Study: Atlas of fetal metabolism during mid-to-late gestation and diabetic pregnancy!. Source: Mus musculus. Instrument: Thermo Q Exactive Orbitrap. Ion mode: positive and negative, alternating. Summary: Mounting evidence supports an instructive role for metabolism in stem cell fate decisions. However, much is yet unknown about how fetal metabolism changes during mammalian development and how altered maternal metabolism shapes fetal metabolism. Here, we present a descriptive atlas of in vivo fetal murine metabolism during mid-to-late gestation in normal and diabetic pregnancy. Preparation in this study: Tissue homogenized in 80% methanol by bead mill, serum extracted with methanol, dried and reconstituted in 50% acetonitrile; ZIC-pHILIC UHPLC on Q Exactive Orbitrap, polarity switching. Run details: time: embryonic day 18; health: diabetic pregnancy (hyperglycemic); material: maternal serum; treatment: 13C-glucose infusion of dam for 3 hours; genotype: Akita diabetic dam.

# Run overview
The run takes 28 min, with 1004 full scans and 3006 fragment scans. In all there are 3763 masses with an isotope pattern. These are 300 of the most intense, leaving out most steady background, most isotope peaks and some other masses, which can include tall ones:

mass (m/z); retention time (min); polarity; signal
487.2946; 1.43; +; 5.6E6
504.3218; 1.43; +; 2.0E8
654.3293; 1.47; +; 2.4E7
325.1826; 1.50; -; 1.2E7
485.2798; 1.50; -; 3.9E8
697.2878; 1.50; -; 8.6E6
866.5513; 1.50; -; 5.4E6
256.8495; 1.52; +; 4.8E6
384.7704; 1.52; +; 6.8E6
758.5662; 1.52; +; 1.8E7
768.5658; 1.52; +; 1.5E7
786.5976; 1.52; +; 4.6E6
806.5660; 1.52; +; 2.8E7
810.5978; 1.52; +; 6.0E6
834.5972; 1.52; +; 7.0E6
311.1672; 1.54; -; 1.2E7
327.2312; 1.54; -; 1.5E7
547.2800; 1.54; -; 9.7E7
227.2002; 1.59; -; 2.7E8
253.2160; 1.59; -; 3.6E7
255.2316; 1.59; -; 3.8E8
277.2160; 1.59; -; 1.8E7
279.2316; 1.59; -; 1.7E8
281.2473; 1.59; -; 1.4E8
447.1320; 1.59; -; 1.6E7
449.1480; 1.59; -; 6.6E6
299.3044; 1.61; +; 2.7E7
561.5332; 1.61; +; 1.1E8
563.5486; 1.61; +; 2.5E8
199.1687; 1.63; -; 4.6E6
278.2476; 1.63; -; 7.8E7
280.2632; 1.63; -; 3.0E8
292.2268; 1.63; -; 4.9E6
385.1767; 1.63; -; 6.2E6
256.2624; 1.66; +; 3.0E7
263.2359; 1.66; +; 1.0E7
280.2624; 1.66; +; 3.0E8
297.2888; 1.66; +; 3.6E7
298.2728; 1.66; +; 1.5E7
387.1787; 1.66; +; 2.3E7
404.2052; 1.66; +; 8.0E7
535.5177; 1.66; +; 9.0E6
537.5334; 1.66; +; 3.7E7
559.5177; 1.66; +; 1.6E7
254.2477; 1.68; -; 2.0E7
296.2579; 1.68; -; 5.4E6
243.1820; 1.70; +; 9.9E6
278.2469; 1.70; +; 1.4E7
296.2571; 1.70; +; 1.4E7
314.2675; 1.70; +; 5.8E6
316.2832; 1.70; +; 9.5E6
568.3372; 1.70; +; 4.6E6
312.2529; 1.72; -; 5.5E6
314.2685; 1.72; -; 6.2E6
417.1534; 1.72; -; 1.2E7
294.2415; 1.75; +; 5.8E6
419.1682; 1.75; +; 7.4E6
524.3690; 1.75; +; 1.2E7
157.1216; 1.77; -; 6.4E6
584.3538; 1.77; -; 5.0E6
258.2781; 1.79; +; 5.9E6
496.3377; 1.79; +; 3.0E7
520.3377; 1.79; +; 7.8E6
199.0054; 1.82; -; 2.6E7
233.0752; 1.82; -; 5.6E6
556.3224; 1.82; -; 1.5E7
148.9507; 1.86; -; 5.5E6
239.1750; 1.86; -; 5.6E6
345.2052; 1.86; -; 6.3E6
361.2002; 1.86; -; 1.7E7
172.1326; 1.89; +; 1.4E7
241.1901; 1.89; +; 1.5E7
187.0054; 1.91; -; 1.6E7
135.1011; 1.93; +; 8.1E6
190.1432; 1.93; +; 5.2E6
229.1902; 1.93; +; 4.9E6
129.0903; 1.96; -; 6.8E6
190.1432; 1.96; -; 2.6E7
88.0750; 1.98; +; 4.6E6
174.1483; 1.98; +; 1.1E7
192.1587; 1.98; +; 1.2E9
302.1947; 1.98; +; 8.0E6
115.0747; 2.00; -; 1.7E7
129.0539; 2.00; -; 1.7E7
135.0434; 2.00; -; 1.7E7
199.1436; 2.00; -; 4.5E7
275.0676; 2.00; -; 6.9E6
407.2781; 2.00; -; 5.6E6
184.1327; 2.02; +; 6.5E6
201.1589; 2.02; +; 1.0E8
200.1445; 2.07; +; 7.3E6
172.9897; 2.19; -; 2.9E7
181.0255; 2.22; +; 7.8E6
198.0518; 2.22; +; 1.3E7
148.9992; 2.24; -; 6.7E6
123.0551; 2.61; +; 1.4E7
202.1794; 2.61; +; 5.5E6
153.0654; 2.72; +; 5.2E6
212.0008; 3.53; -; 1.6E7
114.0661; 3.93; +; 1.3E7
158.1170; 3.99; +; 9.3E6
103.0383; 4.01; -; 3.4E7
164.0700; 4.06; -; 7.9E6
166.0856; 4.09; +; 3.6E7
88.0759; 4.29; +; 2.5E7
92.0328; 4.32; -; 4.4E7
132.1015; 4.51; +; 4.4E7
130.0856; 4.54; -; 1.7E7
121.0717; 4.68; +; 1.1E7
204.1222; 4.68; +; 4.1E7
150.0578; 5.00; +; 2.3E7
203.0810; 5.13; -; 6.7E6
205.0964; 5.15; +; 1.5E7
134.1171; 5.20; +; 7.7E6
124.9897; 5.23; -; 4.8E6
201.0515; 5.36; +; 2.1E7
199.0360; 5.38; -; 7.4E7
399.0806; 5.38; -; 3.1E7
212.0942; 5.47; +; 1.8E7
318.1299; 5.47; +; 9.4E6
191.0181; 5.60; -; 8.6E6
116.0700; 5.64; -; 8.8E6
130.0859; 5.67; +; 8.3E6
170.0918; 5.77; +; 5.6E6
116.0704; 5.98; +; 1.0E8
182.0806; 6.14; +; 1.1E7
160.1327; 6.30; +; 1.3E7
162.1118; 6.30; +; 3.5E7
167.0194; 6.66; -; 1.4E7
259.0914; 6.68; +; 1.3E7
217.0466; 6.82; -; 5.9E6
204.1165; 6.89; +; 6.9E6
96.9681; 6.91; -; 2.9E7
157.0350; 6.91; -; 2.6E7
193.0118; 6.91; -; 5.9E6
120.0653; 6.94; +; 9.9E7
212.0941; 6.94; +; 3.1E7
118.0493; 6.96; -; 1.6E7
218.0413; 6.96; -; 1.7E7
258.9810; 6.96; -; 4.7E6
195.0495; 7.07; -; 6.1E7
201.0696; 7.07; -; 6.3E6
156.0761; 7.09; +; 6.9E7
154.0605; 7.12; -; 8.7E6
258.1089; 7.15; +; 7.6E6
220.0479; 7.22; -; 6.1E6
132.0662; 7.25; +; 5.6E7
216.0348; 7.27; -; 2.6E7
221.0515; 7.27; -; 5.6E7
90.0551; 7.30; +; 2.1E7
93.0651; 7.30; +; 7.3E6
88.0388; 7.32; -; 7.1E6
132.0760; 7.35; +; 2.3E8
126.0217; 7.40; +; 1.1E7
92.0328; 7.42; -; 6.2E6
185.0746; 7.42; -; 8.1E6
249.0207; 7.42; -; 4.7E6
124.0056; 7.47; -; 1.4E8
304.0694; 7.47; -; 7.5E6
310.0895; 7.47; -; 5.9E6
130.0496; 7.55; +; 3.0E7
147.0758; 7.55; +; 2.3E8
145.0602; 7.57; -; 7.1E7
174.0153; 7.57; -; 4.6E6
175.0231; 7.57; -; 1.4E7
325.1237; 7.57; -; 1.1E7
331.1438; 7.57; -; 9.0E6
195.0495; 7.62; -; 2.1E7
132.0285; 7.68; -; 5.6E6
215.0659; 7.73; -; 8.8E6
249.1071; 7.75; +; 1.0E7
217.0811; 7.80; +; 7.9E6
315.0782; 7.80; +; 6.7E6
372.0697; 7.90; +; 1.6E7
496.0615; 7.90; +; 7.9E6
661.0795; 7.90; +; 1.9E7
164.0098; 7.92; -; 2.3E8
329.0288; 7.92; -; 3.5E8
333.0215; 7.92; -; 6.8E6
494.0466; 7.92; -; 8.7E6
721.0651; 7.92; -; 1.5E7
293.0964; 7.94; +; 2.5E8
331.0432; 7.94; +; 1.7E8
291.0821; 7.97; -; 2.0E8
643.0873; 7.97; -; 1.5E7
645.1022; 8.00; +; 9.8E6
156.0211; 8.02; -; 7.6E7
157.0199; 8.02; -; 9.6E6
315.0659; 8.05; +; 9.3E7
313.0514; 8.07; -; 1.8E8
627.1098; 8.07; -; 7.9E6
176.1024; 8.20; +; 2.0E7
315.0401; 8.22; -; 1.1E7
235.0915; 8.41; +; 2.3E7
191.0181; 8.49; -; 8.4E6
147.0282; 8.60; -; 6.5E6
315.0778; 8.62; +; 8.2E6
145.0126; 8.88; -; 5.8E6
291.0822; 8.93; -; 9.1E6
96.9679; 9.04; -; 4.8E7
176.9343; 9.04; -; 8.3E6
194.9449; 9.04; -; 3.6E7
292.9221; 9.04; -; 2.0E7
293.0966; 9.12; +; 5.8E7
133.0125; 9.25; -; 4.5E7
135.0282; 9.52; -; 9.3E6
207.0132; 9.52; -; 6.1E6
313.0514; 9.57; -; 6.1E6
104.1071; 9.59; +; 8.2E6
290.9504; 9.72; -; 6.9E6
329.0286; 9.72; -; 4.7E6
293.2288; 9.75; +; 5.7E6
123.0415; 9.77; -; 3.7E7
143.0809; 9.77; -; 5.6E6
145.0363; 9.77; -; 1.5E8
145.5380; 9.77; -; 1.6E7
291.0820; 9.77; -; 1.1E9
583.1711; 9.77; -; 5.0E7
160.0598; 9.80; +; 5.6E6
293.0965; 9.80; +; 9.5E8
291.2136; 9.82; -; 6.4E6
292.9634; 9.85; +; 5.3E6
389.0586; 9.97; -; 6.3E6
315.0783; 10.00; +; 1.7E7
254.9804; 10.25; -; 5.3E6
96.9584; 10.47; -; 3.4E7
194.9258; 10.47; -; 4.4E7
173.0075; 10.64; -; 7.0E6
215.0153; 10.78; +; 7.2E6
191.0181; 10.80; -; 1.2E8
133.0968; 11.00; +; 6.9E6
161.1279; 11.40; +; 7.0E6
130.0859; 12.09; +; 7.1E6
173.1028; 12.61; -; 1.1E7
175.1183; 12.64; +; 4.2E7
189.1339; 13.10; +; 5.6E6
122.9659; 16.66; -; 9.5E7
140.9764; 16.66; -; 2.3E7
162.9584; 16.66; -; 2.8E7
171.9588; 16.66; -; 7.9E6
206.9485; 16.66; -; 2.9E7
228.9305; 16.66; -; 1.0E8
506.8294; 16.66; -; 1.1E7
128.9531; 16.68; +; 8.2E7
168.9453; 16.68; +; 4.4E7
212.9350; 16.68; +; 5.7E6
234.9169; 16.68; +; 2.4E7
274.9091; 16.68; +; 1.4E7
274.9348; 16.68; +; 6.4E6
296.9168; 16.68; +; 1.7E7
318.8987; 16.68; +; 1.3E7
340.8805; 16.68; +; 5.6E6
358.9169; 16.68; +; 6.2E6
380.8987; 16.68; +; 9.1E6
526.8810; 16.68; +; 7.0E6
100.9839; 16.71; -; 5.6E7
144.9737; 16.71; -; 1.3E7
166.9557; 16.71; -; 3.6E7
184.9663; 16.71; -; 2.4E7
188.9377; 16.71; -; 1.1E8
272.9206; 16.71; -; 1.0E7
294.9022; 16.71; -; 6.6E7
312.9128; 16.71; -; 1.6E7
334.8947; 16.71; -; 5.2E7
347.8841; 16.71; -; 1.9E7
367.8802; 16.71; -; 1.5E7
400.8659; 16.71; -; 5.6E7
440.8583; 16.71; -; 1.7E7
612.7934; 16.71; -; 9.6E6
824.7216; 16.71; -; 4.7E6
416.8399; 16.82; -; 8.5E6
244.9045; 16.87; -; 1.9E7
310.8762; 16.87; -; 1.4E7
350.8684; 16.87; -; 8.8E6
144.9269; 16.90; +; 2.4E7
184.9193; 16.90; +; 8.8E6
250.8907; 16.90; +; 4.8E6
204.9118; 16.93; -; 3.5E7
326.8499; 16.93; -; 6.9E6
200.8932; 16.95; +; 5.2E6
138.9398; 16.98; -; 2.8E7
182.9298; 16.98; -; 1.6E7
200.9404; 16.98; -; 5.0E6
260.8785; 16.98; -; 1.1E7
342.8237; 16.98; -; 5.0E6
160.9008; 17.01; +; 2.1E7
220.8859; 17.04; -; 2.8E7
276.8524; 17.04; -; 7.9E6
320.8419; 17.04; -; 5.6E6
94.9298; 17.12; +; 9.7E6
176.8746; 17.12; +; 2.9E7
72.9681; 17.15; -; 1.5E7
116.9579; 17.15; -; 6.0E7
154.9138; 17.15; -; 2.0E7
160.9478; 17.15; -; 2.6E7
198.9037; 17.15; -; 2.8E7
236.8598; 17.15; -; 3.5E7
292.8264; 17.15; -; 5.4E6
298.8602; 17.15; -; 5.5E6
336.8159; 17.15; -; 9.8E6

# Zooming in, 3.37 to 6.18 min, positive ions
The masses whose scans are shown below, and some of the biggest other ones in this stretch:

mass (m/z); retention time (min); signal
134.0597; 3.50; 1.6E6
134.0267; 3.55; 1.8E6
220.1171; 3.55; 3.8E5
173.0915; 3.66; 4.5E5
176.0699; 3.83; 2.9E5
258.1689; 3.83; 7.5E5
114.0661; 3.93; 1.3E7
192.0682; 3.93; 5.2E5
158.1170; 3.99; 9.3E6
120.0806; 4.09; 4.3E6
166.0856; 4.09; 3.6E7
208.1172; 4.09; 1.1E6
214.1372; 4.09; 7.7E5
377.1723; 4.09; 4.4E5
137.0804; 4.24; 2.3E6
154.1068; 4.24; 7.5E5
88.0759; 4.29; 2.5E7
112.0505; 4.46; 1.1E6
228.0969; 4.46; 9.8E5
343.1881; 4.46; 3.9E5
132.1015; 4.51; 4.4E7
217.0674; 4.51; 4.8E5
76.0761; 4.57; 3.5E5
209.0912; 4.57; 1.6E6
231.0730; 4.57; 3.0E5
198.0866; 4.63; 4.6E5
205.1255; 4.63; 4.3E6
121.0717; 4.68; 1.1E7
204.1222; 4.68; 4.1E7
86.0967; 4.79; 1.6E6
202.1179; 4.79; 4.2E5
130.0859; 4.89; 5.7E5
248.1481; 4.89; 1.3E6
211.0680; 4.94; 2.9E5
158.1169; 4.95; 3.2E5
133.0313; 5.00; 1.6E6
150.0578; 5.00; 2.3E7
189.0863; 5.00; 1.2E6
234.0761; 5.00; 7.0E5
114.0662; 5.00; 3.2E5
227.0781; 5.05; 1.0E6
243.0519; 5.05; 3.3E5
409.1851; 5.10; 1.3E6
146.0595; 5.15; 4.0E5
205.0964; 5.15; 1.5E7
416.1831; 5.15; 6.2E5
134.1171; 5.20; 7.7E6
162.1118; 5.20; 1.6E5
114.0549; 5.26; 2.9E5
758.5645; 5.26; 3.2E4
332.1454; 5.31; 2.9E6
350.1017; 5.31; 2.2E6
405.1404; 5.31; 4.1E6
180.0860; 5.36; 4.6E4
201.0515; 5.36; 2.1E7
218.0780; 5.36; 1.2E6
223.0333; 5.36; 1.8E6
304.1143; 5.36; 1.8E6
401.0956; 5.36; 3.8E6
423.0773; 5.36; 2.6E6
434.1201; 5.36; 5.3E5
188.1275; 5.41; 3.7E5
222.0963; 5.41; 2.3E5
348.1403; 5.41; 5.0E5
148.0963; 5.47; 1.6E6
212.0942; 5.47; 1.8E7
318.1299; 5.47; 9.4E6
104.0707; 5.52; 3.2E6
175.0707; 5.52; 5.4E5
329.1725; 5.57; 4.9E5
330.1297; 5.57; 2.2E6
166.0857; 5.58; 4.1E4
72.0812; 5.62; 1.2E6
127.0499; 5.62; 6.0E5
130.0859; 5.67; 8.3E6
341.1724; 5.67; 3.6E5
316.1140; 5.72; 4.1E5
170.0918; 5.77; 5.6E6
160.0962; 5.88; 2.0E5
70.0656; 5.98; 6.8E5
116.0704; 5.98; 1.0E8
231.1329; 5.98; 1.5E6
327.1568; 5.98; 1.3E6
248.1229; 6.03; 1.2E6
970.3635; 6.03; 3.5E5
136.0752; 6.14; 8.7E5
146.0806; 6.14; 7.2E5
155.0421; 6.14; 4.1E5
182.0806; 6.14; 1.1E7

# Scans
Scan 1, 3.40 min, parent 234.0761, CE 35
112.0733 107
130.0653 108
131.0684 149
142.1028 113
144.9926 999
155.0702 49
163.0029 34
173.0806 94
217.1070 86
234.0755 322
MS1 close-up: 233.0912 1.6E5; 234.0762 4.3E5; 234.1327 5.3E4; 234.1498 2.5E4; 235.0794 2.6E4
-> Tentatively C[N+](C)(CCO)CCCS(=O)(=O)[O-] (C7H17NO4S, [M+Na]+). (p = 0.56).
Peaks:
- m/z 112.0733 C4H11NNaO+
- m/z 144.9926 C3H6NaO3S+ (C4H11NO lost)
- m/z 234.0755 C7H17NNaO4S+ (precursor)
Possible structures for C7H17NO4S [M+Na]+ (probability):
- C[N+](C)(CCO)CCCS(=O)(=O)[O-] (56%)
- other (44%)

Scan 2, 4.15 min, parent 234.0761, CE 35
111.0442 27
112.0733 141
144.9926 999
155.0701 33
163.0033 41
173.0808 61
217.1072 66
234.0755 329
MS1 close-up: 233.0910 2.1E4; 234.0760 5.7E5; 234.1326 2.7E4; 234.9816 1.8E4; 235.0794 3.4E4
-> Tentatively C[N+](C)(CCO)CCCS(=O)(=O)[O-] (C7H17NO4S, [M+Na]+). (p = 0.59).
Peaks:
- m/z 112.0733 C4H11NNaO+
- m/z 144.9926 C3H6NaO3S+ (C4H11NO lost)
- m/z 163.0033 C3H8NaO4S+ (C4H9N lost)
- m/z 234.0755 C7H17NNaO4S+ (precursor)
Possible structures for C7H17NO4S [M+Na]+ (probability):
- C[N+](C)(CCO)CCCS(=O)(=O)[O-] (59%)
- other (41%)

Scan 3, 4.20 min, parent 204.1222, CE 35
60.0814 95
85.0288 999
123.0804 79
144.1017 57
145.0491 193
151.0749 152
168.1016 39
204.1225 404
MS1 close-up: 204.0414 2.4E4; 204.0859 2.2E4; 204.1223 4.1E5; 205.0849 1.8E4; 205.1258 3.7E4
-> The ion is C9H18NO4+. (p = 1.00).
Peaks:
- m/z 60.0814 C3H10N+
- m/z 85.0288 C4H5O2+
- m/z 123.0804 C8H11O+
- m/z 144.1017 C7H14NO2+ (C2H4O2 lost)
- m/z 145.0491 C6H9O4+ (C3H9N lost)
- m/z 151.0749 C9H11O2+ (2 H2O + NH3 lost)
- m/z 204.1225 C9H18NO4+ (precursor)

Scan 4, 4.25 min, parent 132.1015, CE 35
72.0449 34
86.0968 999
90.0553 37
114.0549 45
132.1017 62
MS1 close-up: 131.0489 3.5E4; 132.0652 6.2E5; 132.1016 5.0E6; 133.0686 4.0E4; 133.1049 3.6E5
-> Ion C6H14NO2+, likely [M+H]+ of C6H13NO2; structure open. (p = 0.70).
Peaks:
- m/z 86.0968 C5H12N+ (CH2O2 lost)
- m/z 132.1017 C6H14NO2+ (precursor)
Possible structures for C6H13NO2 [M+H]+ (probability):
- Isoleucine, CCC(C)C(N)C(=O)O (18%)
- Leucine, CC(C)CC(N)C(=O)O (6%)
- 2-(propylamino)propanoic acid, CCCNC(C)C(=O)O (3%)
- other (73%)

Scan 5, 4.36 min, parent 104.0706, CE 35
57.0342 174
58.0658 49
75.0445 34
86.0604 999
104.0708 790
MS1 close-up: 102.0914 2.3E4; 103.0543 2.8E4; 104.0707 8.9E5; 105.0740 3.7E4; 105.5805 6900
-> Tentatively 3-aminoisobutanoic acid, CC(CN)C(=O)O or a related isomer (C4H9NO2, [M+H]+). (p = 0.70).
Peaks:
- m/z 57.0342 C3H5O+ (CH5NO lost)
- m/z 58.0658 C3H8N+ (CH2O2 lost)
- m/z 86.0604 C4H8NO+ (H2O lost)
- m/z 104.0708 C4H10NO2+ (precursor)
Possible structures for C4H9NO2 [M+H]+ (probability):
- 3-aminoisobutanoic acid, CC(CN)C(=O)O (40%)
- other (60%)

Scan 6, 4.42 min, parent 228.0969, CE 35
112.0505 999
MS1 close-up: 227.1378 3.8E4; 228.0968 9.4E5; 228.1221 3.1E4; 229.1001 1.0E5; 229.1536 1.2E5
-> [M+H]+ of C9H13N3O4, probably Deoxycytidine, N=c1ccn(C2CC(O)C(CO)O2)c(O)n1. (p = 0.78).
Peaks:
- m/z 112.0505 C4H6N3O+ (piece *n1ccc(=N)nc1O)
Possible structures for C9H13N3O4 [M+H]+ (probability):
- Deoxycytidine, N=c1ccn(C2CC(O)C(CO)O2)c(O)n1 (78%)
- other (22%)

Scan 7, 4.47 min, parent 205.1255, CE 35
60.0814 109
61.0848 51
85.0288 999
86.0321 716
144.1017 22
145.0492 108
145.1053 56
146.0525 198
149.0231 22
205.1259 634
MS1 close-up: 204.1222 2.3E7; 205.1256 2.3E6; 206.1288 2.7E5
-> The ion is C9H18NO4+. The selected precursor is its M+1 isotope peak. (p = 0.98)

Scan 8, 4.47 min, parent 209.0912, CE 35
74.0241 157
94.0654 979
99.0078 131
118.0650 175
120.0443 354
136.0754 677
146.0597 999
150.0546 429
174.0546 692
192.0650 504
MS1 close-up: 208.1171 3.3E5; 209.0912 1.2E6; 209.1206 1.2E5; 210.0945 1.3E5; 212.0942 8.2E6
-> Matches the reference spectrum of Kynurenine. Formula C10H12N2O3, ion [M+H]+, structure Nc1ccccc1C(=O)CC(N)C(=O)O.
Peaks:
- m/z 74.0241 C2H4NO2+
- m/z 94.0654 C6H8N+ (piece *c1ccccc1N)
- m/z 99.0078 C4H3O3+
- m/z 118.0650 C8H8N+ (C2H5NO3 lost)
- m/z 120.0443 C7H6NO+ (piece *C(=O)c1ccccc1N)
- m/z 136.0754 C8H10NO+ (piece *CC(=O)c1ccccc1N)
- m/z 146.0597 C9H8NO+ (CH5NO2 lost)
- m/z 150.0546 C8H8NO2+ (C2H5NO lost)
- m/z 174.0546 C10H8NO2+ (H2O + NH3 lost)
- m/z 192.0650 C10H10NO3+ (NH3 lost)

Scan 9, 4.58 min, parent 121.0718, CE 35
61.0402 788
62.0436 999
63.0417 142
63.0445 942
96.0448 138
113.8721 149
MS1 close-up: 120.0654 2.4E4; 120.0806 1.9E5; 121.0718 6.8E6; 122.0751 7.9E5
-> The ion at 61.0402 would be the monomer if this is a proton-bound dimer. Small ions: 63.0445 C2H7O2+.

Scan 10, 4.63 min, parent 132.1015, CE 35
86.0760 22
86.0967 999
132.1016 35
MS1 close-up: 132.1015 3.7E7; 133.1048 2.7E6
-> Ion C6H14NO2+, likely [M+H]+ of C6H13NO2; structure open. (p = 0.73).
Peaks:
- m/z 86.0967 C5H12N+ (CH2O2 lost)
- m/z 132.1016 C6H14NO2+ (precursor)
Possible structures for C6H13NO2 [M+H]+ (probability):
- Leucine, CC(C)CC(N)C(=O)O (32%)
- Isoleucine, CCC(C)C(N)C(=O)O (10%)
- 3-aminopentan-3-yl formate, CCC(N)(CC)OC=O (5%)
- Norleucine, CCCCC(N)C(=O)O (3%)
- other (50%)

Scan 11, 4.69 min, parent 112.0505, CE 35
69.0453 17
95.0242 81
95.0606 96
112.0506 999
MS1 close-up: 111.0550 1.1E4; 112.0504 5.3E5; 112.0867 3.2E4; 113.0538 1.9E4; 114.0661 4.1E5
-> This mass peaks at the same time as that of scan 6, whose fragments include this mass, so it may be a piece formed before the scan. From this scan alone: The ion is C4H6N3O+. (p = 1.00).
Peaks:
- m/z 69.0453 C3H5N2+ (HNCO lost)
- m/z 95.0242 C4H3N2O+ (NH3 lost)
- m/z 112.0506 C4H6N3O+ (precursor)

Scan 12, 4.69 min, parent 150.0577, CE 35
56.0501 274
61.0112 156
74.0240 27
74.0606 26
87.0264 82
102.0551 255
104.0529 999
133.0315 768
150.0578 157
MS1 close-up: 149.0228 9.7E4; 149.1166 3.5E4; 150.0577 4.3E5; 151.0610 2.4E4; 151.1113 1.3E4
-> Putatively Methionine (C5H11NO2S, [M+H]+): CSCCC(N)C(=O)O.
Peaks:
- m/z 56.0501 C3H6N+ (C2H6O2S lost)
- m/z 61.0112 C2H5S+ (C3H7NO2 lost)
- m/z 74.0240 C2H4NO2+ (C3H8S lost)
- m/z 74.0606 C3H8NO+ (C2H4OS lost)
- m/z 87.0264 C4H7S+ (CH5NO2 lost)
- m/z 102.0551 C4H8NO2+ (CH4S lost)
- m/z 104.0529 C4H10NS+ (CH2O2 lost)
- m/z 133.0315 C5H9O2S+ (NH3 lost)
- m/z 150.0578 C5H12NO2S+ (precursor)

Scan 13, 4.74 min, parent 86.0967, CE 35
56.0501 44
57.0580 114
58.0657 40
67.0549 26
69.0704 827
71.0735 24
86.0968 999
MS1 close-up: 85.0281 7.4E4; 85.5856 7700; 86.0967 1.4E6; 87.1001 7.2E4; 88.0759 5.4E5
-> Ion C5H12N+, likely [M+H]+ of C5H11N; structure open. (p = 0.82).
Peaks:
- m/z 56.0501 C3H6N+ (C2H6 lost)
- m/z 58.0657 C3H8N+ (C2H4 lost)
- m/z 69.0704 C5H9+ (NH3 lost)
- m/z 86.0968 C5H12N+ (precursor)

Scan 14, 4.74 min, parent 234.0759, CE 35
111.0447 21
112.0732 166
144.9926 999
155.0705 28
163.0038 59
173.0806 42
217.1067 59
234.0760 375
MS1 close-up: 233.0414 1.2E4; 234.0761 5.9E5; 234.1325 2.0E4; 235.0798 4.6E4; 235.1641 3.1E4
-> Tentatively C[N+](C)(CCO)CCCS(=O)(=O)[O-] (C7H17NO4S, [M+Na]+). (p = 0.59).
Peaks:
- m/z 112.0732 C4H11NNaO+
- m/z 144.9926 C3H6NaO3S+ (C4H11NO lost)
- m/z 163.0038 C3H8NaO4S+ (C4H9N lost)
- m/z 234.0760 C7H17NNaO4S+ (precursor)
Possible structures for C7H17NO4S [M+Na]+ (probability):
- C[N+](C)(CCO)CCCS(=O)(=O)[O-] (59%)
- other (41%)

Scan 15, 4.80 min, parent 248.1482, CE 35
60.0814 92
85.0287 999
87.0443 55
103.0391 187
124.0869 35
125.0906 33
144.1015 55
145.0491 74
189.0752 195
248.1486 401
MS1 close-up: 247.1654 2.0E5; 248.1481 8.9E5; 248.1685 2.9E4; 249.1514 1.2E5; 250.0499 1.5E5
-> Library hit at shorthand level: CAR 4:0;O | C11H21NO5 | [M+H]+.
Peaks:
- m/z 60.0814 C3H10N+
- m/z 85.0287 C4H5O2+
- m/z 103.0391 C4H7O3+
- m/z 144.1015 C7H14NO2+
- m/z 189.0752 C8H13O5+ (C3H9N lost)
- m/z 248.1486 C11H22NO5+ (precursor)

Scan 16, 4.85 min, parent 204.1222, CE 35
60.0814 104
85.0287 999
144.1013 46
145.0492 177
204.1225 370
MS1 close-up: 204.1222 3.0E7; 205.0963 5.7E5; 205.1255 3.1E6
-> The ion is C9H18NO4+. (p = 1.00).
Peaks:
- m/z 60.0814 C3H10N+
- m/z 85.0287 C4H5O2+
- m/z 144.1013 C7H14NO2+ (C2H4O2 lost)
- m/z 145.0492 C6H9O4+ (C3H9N lost)
- m/z 204.1225 C9H18NO4+ (precursor)

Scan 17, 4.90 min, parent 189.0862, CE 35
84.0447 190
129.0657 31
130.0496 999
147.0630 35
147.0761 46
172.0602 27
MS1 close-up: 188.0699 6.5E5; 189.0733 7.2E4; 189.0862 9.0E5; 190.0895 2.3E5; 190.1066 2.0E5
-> C7H12N2O4, seen as [M+H]+. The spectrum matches Aceglutamide, CC(=O)NC(CCC(N)=O)C(=O)O (MSI level 2).
Peaks:
- m/z 84.0447 C4H6NO+
- m/z 129.0657 C5H9N2O2+ (C2H4O2 lost)
- m/z 130.0496 C5H8NO3+ (C2H5NO lost)
- m/z 147.0761 C5H11N2O3+ (C2H2O lost)
- m/z 172.0602 C7H10NO4+ (NH3 lost)

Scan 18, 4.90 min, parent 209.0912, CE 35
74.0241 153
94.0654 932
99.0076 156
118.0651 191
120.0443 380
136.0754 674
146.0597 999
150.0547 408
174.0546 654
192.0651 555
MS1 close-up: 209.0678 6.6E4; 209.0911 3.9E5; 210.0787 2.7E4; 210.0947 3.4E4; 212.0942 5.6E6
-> Neutral formula C10H12N2O3 ([M+H]+); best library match Kynurenine, SMILES Nc1ccccc1C(=O)CC(N)C(=O)O.
Peaks:
- m/z 74.0241 C2H4NO2+
- m/z 94.0654 C6H8N+ (piece *c1ccccc1N)
- m/z 99.0076 C4H3O3+
- m/z 118.0651 C8H8N+ (C2H5NO3 lost)
- m/z 120.0443 C7H6NO+ (piece *C(=O)c1ccccc1N)
- m/z 136.0754 C8H10NO+ (piece *CC(=O)c1ccccc1N)
- m/z 146.0597 C9H8NO+ (CH5NO2 lost)
- m/z 150.0547 C8H8NO2+ (C2H5NO lost)
- m/z 174.0546 C10H8NO2+ (H2O + NH3 lost)
- m/z 192.0651 C10H10NO3+ (NH3 lost)

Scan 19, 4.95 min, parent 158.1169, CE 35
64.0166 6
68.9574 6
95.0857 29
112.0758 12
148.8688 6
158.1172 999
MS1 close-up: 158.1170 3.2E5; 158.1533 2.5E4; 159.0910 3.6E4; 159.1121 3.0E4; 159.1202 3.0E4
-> Ion C8H16NO2+, likely [M+H]+ of C8H15NO2; structure open. (p = 0.76).
Peaks:
- m/z 95.0857 C7H11+ (CH5NO2 lost)
- m/z 112.0758 C6H10NO+ (C2H6O lost)
- m/z 158.1172 C8H16NO2+ (precursor)
Possible structures (probability):
- tranexamic acid, NCC1CCC(C(=O)O)CC1 as [M+H]+ (38%)
- 2-Amino-8-hydroxyoctanoic acid, NC(CCCCCCO)C(=O)O as [M+H-H2O]+ (3%)
- other (59%)

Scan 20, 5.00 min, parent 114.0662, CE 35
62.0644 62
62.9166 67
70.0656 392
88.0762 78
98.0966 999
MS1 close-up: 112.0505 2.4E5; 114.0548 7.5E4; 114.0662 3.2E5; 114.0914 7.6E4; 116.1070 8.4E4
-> The ion is C4H8N3O+. This scan alone may not settle the call. Some main peaks are unassigned, so the spectrum may be mixed.

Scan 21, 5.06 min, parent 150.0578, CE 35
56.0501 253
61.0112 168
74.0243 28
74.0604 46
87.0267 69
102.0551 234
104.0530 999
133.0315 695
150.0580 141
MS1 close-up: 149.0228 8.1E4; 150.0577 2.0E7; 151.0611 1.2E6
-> Neutral formula C5H11NO2S ([M+H]+); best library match Methionine, SMILES C(CC(N)C(=O)O)SC.
Peaks:
- m/z 56.0501 C3H6N+ (C2H6O2S lost)
- m/z 61.0112 C2H5S+ (C3H7NO2 lost)
- m/z 74.0243 C2H4NO2+ (C3H8S lost)
- m/z 74.0604 C3H8NO+ (C2H4OS lost)
- m/z 87.0267 C4H7S+ (CH5NO2 lost)
- m/z 102.0551 C4H8NO2+ (CH4S lost)
- m/z 104.0530 C4H10NS+ (CH2O2 lost)
- m/z 133.0315 C5H9O2S+ (NH3 lost)
- m/z 150.0580 C5H12NO2S+ (precursor)

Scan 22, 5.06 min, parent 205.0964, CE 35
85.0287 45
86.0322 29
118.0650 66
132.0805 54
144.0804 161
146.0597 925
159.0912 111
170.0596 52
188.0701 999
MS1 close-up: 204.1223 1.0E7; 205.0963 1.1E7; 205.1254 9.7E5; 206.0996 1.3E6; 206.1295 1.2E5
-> Neutral formula C11H12N2O2 ([M+H]+); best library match Tryptophan, SMILES NC(Cc1c[nH]c2ccccc12)C(=O)O. The spectrum does not separate it from O=C(O)CNCc1c[nH]c2ccccc12.
Peaks:
- m/z 118.0650 C8H8N+ (C3H5NO2 lost)
- m/z 132.0805 C9H10N+ (C2H3NO2 lost)
- m/z 144.0804 C10H10N+ (CH3NO2 lost)
- m/z 146.0597 C9H8NO+ (C2H5NO lost)
- m/z 159.0912 C10H11N2+ (CH2O2 lost)
- m/z 170.0596 C11H8NO+ (H2O + NH3 lost)
- m/z 188.0701 C11H10NO2+ (NH3 lost)

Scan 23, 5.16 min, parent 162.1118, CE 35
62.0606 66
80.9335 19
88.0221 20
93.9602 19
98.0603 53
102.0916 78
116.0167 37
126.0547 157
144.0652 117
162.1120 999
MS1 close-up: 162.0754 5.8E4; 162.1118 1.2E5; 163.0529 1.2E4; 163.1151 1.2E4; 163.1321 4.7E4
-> Tentative composition C7H16NO3+.

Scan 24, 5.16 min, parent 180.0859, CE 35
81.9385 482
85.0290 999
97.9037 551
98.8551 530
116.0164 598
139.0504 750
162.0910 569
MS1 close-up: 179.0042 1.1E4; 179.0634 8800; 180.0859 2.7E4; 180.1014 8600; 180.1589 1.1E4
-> Tentative composition C6H14NO5+. This scan alone may not settle the call. Some main peaks are unassigned, so the spectrum may be mixed.

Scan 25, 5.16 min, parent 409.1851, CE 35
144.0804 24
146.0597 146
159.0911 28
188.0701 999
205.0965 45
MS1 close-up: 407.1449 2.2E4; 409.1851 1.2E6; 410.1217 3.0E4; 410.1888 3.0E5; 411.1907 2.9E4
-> Comes out with scan 22, and the two masses fit one molecule, C11H12N2O2, as [M+H]+ there and [2M+H]+ here. So this ion is probably C22H25N4O4+.
Peaks:
- m/z 146.0597 C9H8NO+
- m/z 188.0701 C11H10NO2+
- m/z 205.0965 C11H13N2O2+

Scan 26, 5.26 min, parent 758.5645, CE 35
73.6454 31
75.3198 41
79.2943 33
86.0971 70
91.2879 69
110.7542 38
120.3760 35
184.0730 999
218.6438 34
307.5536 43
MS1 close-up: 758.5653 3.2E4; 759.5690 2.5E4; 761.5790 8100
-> Ion C42H81NO8P+, likely [M+H]+ of C42H80NO8P; structure open. (p = 0.91).
Peaks:
- m/z 86.0971 C5H12N+
- m/z 184.0730 C5H15NO4P+

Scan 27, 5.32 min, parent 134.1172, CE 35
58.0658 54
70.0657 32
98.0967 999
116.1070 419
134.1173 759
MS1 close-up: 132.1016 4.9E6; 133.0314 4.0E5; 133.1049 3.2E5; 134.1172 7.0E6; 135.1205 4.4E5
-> Diisopropanolamine, C6H15NO2, [M+H]+, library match (level 2). SMILES OC(C)CNCC(C)O.
Peaks:
- m/z 58.0658 C3H8N+ (C3H8O2 lost)
- m/z 70.0657 C4H8N+
- m/z 98.0967 C6H12N+ (2 H2O lost)
- m/z 116.1070 C6H14NO+ (H2O lost)
- m/z 134.1173 C6H16NO2+ (precursor)

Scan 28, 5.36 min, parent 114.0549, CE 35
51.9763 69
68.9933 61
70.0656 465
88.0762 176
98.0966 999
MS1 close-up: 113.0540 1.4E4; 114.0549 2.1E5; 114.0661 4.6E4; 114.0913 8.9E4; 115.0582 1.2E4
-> The ion is C5H8NO2+. This scan alone may not settle the call. Some main peaks are unassigned, so the spectrum may be mixed.

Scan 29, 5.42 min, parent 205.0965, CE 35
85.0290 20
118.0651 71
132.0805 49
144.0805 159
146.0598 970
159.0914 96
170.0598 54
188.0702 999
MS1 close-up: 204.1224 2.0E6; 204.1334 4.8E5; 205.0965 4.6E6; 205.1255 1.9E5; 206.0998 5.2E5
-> C11H12N2O2, seen as [M+H]+. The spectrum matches Tryptophan, NC(Cc1c[nH]c2ccccc12)C(=O)O (MSI level 2). Could also be O=C(O)CNCc1c[nH]c2ccccc12.
Peaks:
- m/z 118.0651 C8H8N+ (C3H5NO2 lost)
- m/z 132.0805 C9H10N+ (C2H3NO2 lost)
- m/z 144.0805 C10H10N+ (CH3NO2 lost)
- m/z 146.0598 C9H8NO+ (C2H5NO lost)
- m/z 159.0914 C10H11N2+ (CH2O2 lost)
- m/z 170.0598 C11H8NO+ (H2O + NH3 lost)
- m/z 188.0702 C11H10NO2+ (NH3 lost)

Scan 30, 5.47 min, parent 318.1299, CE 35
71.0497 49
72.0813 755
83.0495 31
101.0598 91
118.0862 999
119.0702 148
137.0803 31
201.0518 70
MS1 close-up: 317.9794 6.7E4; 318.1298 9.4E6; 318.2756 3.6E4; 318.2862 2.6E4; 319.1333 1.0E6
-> Formula candidates: C10H25NO8P+, score 0.52; C12H20N3O7+, score 0.09. Top candidate: [M+H]+ of C10H24NO8P. Assuming C10H25NO8P+: assigned ions: 201.0518 C5H14O6P+, 119.0702 C5H11O3+, 118.0862 C5H12NO2+, 101.0598 C5H9O2+, 72.0813 C4H10N+, 71.0497 C4H7O+.

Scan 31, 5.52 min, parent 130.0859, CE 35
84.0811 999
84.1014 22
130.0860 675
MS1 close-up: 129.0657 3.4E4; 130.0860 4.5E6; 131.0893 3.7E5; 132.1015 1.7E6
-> Ion C6H12NO2+, likely [M+H]+ of C6H11NO2; structure open. (p = 0.97).
Peaks:
- m/z 84.0811 C5H10N+ (CH2O2 lost)
- m/z 130.0860 C6H12NO2+ (precursor)

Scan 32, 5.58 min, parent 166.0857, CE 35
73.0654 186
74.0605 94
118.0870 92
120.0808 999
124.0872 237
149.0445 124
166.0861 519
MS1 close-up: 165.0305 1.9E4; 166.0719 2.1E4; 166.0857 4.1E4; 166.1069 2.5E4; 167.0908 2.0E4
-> Neutral losses: CH2O2 to 120.0808. Small ions: 120.0808 C8H10N+, 118.0870 C5H12NO2+, 74.0605 C3H8NO+, 73.0654 C4H9O+. Possible markers: 120.0808 (phenylalanine immonium). The spectrum may be mixed.

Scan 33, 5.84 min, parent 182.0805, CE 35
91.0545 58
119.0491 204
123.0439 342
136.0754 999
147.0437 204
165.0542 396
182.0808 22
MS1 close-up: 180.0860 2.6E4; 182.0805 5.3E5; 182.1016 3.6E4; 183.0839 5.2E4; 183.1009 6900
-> Neutral formula C9H11NO3 ([M+H]+); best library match Tyrosine, SMILES NC(Cc1ccc(O)cc1)C(=O)O.
Peaks:
- m/z 91.0545 C7H7+ (C2H5NO3 lost)
- m/z 119.0491 C8H7O+ (CH5NO2 lost)
- m/z 123.0439 C7H7O2+ (C2H5NO lost)
- m/z 136.0754 C8H10NO+ (CH2O2 lost)
- m/z 147.0437 C9H7O2+ (H2O + NH3 lost)
- m/z 165.0542 C9H9O3+ (NH3 lost)
- m/z 182.0808 C9H12NO3+ (precursor)

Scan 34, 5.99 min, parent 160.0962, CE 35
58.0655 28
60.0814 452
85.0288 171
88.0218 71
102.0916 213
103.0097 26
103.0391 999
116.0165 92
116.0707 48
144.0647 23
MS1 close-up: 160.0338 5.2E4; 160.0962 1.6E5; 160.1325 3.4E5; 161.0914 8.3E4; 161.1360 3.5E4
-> The ion is C7H14NO3+. (p = 0.99).
Peaks:
- m/z 60.0814 C3H10N+
- m/z 85.0288 C4H5O2+ (C3H9NO lost)
- m/z 102.0916 C5H12NO+ (C2H2O2 lost)
- m/z 103.0391 C4H7O3+ (C3H7N lost)
- m/z 116.0707 C5H10NO2+ (C2H4O lost)
Possible structures (probability):
- C[N+](C)(C)CC(O)C(=O)C=O as [M]+ (in silico) (22%)
- 3-Dehydrocarnitine, C[N+](C)(C)CC(=O)CC(=O)O as [M+H]+ (3%)
- other (75%)

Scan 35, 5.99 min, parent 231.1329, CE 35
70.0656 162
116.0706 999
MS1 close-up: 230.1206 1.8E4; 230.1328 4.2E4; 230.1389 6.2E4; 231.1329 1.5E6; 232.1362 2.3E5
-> The ion is C10H19N2O4+. (p = 1.00).
Peaks:
- m/z 70.0656 C4H8N+
- m/z 116.0706 C5H10NO2+

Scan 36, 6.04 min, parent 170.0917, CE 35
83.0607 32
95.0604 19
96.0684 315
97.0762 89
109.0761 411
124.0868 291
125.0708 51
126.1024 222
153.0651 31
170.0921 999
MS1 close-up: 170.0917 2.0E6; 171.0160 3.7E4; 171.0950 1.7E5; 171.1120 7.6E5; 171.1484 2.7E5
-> C7H11N3O2, seen as [M+H]+. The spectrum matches 3-methylhistidine, Cn1cncc1CC(N)C(=O)O (MSI level 2). Ambiguous: 1-Methyl-L-histidine (Cn1cnc(CC(N)C(=O)O)c1) fits too.
Peaks:
- m/z 83.0607 C4H7N2+ (C3H5NO2 lost)
- m/z 95.0604 C5H7N2+ (C2H5NO2 lost)
- m/z 97.0762 C5H9N2+ (C2H3NO2 lost)
- m/z 109.0761 C6H9N2+ (CH3NO2 lost)
- m/z 124.0868 C6H10N3+ (CH2O2 lost)
- m/z 125.0708 C6H9N2O+ (CH3NO lost)
- m/z 126.1024 C6H12N3+ (CO2 lost)
- m/z 153.0651 C7H9N2O2+ (NH3 lost)
- m/z 170.0921 C7H12N3O2+ (precursor)

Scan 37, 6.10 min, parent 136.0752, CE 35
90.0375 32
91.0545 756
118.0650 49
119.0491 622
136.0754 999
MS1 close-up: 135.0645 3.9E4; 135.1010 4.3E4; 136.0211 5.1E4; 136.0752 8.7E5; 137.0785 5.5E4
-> This mass peaks at the same time as that of scan 33, which has this ion among its fragments, so it may be a piece broken off in the ion source. Without that clue: The ion is C8H10NO+. (p = 1.00).
Peaks:
- m/z 91.0545 C7H7+ (CH3NO lost)
- m/z 118.0650 C8H8N+ (H2O lost)
- m/z 119.0491 C8H7O+ (NH3 lost)
- m/z 136.0754 C8H10NO+ (precursor)

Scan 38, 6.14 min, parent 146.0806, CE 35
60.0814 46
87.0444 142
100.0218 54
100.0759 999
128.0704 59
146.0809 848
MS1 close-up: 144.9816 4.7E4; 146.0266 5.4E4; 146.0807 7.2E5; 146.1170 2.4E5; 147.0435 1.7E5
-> Ion C6H12NO3+, likely [M+H]+ of C6H11NO3; structure open. (p = 0.97).
Peaks:
- m/z 60.0814 C3H10N+ (C3H2O3 lost)
- m/z 87.0444 C4H7O2+ (C2H5NO lost)
- m/z 100.0759 C5H10NO+ (CH2O2 lost)
- m/z 128.0704 C6H10NO2+ (H2O lost)
- m/z 146.0809 C6H12NO3+ (precursor)
Possible structures for C6H11NO3 [M+H]+ (probability):
- CN1CC(O)CC1C(=O)O (11%)
- O=C(O)C1CCC(O)CN1 (3%)
- other (86%)

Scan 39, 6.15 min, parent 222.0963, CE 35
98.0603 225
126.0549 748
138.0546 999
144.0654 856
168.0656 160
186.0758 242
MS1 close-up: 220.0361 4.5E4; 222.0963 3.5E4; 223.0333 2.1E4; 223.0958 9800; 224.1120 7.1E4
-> [M+H]+, C8H15NO6, CC(=O)NC1C(O)OC(CO)C(O)C1O, N-acetylglucosamine [level 2] The isomer N-Acetyl-D-Mannosamine (CC(O)=NC(C=O)C(O)C(O)C(O)CO) fits about as well.
Peaks:
- m/z 98.0603 C5H8NO+
- m/z 126.0549 C6H8NO2+
- m/z 138.0546 C7H8NO2+
- m/z 144.0654 C6H10NO3+ (C2H6O3 lost)
- m/z 168.0656 C8H10NO3+ (3 H2O lost)
- m/z 186.0758 C8H12NO4+ (2 H2O lost)

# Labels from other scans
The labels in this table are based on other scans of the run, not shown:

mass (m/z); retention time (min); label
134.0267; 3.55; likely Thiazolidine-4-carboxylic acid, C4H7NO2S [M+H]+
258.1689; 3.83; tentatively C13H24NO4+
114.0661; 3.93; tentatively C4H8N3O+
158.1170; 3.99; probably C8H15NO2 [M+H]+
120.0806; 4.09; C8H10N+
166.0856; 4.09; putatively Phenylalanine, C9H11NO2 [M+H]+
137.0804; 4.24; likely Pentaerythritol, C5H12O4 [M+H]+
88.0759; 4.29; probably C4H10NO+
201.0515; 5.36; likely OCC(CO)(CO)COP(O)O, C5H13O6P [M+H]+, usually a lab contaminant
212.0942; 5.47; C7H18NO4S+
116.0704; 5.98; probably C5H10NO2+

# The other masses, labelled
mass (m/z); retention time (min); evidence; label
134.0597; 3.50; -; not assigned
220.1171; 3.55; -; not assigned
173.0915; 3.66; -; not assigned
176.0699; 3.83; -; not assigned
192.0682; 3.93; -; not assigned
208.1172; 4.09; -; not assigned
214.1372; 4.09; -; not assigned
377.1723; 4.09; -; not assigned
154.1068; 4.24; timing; probably [M+NH4]+ of the molecule that gives 137.0804 (likely Pentaerythritol)
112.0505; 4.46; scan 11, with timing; C4H6N3O+, probably an in-source fragment of the molecule that gives 228.0969 (likely Deoxycytidine)
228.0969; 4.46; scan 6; likely Deoxycytidine, C9H13N3O4 [M+H]+
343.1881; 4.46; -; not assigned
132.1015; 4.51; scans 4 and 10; probably C6H13NO2 [M+H]+
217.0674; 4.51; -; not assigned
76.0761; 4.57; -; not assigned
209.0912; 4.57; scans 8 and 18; putatively Kynurenine, C10H12N2O3 [M+H]+
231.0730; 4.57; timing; probably [M+Na]+ of the molecule that gives 209.0912 (putatively Kynurenine)
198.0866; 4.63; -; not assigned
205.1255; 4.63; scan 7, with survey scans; probably an isotope peak of 204.1222
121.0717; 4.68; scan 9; not assigned
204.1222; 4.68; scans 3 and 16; C9H18NO4+
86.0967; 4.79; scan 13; probably C5H11N [M+H]+
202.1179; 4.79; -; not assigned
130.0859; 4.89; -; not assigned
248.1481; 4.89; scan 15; putatively CAR 4:0;O, C11H21NO5 [M+H]+
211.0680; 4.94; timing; probably [M+Na]+ of the molecule that gives 189.0863 (putatively Aceglutamide)
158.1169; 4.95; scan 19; probably C8H15NO2 [M+H]+
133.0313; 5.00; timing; probably [M+H-NH3]+ of the molecule that gives 150.0578 (putatively Methionine)
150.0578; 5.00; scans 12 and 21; putatively Methionine, C5H11NO2S [M+H]+
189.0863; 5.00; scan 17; putatively Aceglutamide, C7H12N2O4 [M+H]+
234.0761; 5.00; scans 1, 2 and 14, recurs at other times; tentatively C[N+](C)(CCO)CCCS(=O)(=O)[O-], C7H17NO4S [M+Na]+, usually a lab contaminant (perhaps background, or a peak's tail)
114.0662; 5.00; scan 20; probably C4H8N3O+ (the spectrum may be mixed)
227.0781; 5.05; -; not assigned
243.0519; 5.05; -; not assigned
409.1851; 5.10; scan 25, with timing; probably [2M+H]+ of the molecule that gives 205.0964 (putatively Tryptophan or an isomer)
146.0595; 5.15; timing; probably an in-source fragment of the molecule that gives 205.0964 (putatively Tryptophan or an isomer)
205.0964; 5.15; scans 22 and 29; putatively Tryptophan or an isomer, C11H12N2O2 [M+H]+
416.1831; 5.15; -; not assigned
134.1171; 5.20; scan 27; putatively Diisopropanolamine, C6H15NO2 [M+H]+, usually a lab contaminant
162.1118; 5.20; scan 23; tentatively C7H16NO3+
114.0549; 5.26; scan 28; probably C5H8NO2+ (the spectrum may be mixed)
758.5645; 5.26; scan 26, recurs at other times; probably C42H80NO8P [M+H]+ (perhaps background, or a peak's tail)
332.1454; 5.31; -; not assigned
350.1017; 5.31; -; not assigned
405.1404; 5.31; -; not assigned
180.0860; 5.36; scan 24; tentatively C6H14NO5+ (the spectrum may be mixed)
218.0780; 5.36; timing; probably [M+NH4]+ of the molecule that gives 201.0515 (likely OCC(CO)(CO)COP(O)O), usually a lab contaminant
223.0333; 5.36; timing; probably [M+Na]+ of the molecule that gives 201.0515 (likely OCC(CO)(CO)COP(O)O), usually a lab contaminant
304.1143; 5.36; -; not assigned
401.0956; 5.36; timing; probably [2M+H]+ of the molecule that gives 201.0515 (likely OCC(CO)(CO)COP(O)O), usually a lab contaminant
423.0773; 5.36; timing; probably [2M+Na]+ of the molecule that gives 201.0515 (likely OCC(CO)(CO)COP(O)O), usually a lab contaminant
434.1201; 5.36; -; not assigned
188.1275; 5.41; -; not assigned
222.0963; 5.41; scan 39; putatively N-acetylglucosamine or an isomer, C8H15NO6 [M+H]+
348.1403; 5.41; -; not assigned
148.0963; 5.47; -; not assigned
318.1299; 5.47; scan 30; not assigned
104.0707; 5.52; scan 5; tentatively 3-aminoisobutanoic acid or an isomer, C4H9NO2 [M+H]+
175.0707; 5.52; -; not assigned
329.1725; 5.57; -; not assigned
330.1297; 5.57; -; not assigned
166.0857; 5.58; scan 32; not assigned
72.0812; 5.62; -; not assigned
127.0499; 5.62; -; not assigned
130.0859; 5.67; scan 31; probably C6H11NO2 [M+H]+
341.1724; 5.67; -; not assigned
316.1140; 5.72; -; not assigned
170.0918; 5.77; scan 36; putatively 3-methylhistidine or an isomer, C7H11N3O2 [M+H]+
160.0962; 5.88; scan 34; C7H14NO3+
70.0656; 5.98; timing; probably an in-source fragment of the molecule that gives 231.1329 (C10H19N2O4+)
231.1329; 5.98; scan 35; C10H19N2O4+
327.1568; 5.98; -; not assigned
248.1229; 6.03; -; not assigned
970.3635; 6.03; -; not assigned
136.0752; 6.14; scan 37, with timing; C8H10NO+, probably an in-source fragment of the molecule that gives 182.0806 (putatively Tyrosine)
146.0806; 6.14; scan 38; probably C6H11NO3 [M+H]+
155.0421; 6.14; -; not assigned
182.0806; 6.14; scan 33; putatively Tyrosine, C9H11NO3 [M+H]+

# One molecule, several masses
- At 4.24 min, 2 masses probably come from one molecule, likely Pentaerythritol (C5H12O4): 137.0804 [M+H]+ and 154.1068 [M+NH4]+.
- At 4.46 min, 2 masses probably come from one molecule, likely Deoxycytidine (C9H13N3O4): 228.0969 [M+H]+ and 112.0505 fragment.
- At 4.57 min, 2 masses probably come from one molecule, putatively Kynurenine (C10H12N2O3): 209.0912 [M+H]+ and 231.0730 [M+Na]+.
- At 5.00 min, 2 masses probably come from one molecule, putatively Methionine (C5H11NO2S): 150.0578 [M+H]+ and 133.0313 [M+H-NH3]+.
- At 5.00 min, 2 masses probably come from one molecule, putatively Aceglutamide (C7H12N2O4): 189.0863 [M+H]+ and 211.0680 [M+Na]+.
- At 5.15 min, 3 masses probably come from one molecule, putatively Tryptophan or an isomer (C11H12N2O2): 205.0964 [M+H]+, 409.1851 [2M+H]+ and 146.0595 fragment.
- At 5.36 min, 5 masses probably come from one molecule, likely OCC(CO)(CO)COP(O)O (C5H13O6P), usually a lab contaminant: 201.0515 [M+H]+, 223.0333 [M+Na]+, 218.0780 [M+NH4]+, 401.0956 [2M+H]+ and 423.0773 [2M+Na]+.
- At 6.14 min, 2 masses probably come from one molecule, putatively Tyrosine (C9H11NO3): 182.0806 [M+H]+ and 136.0752 fragment.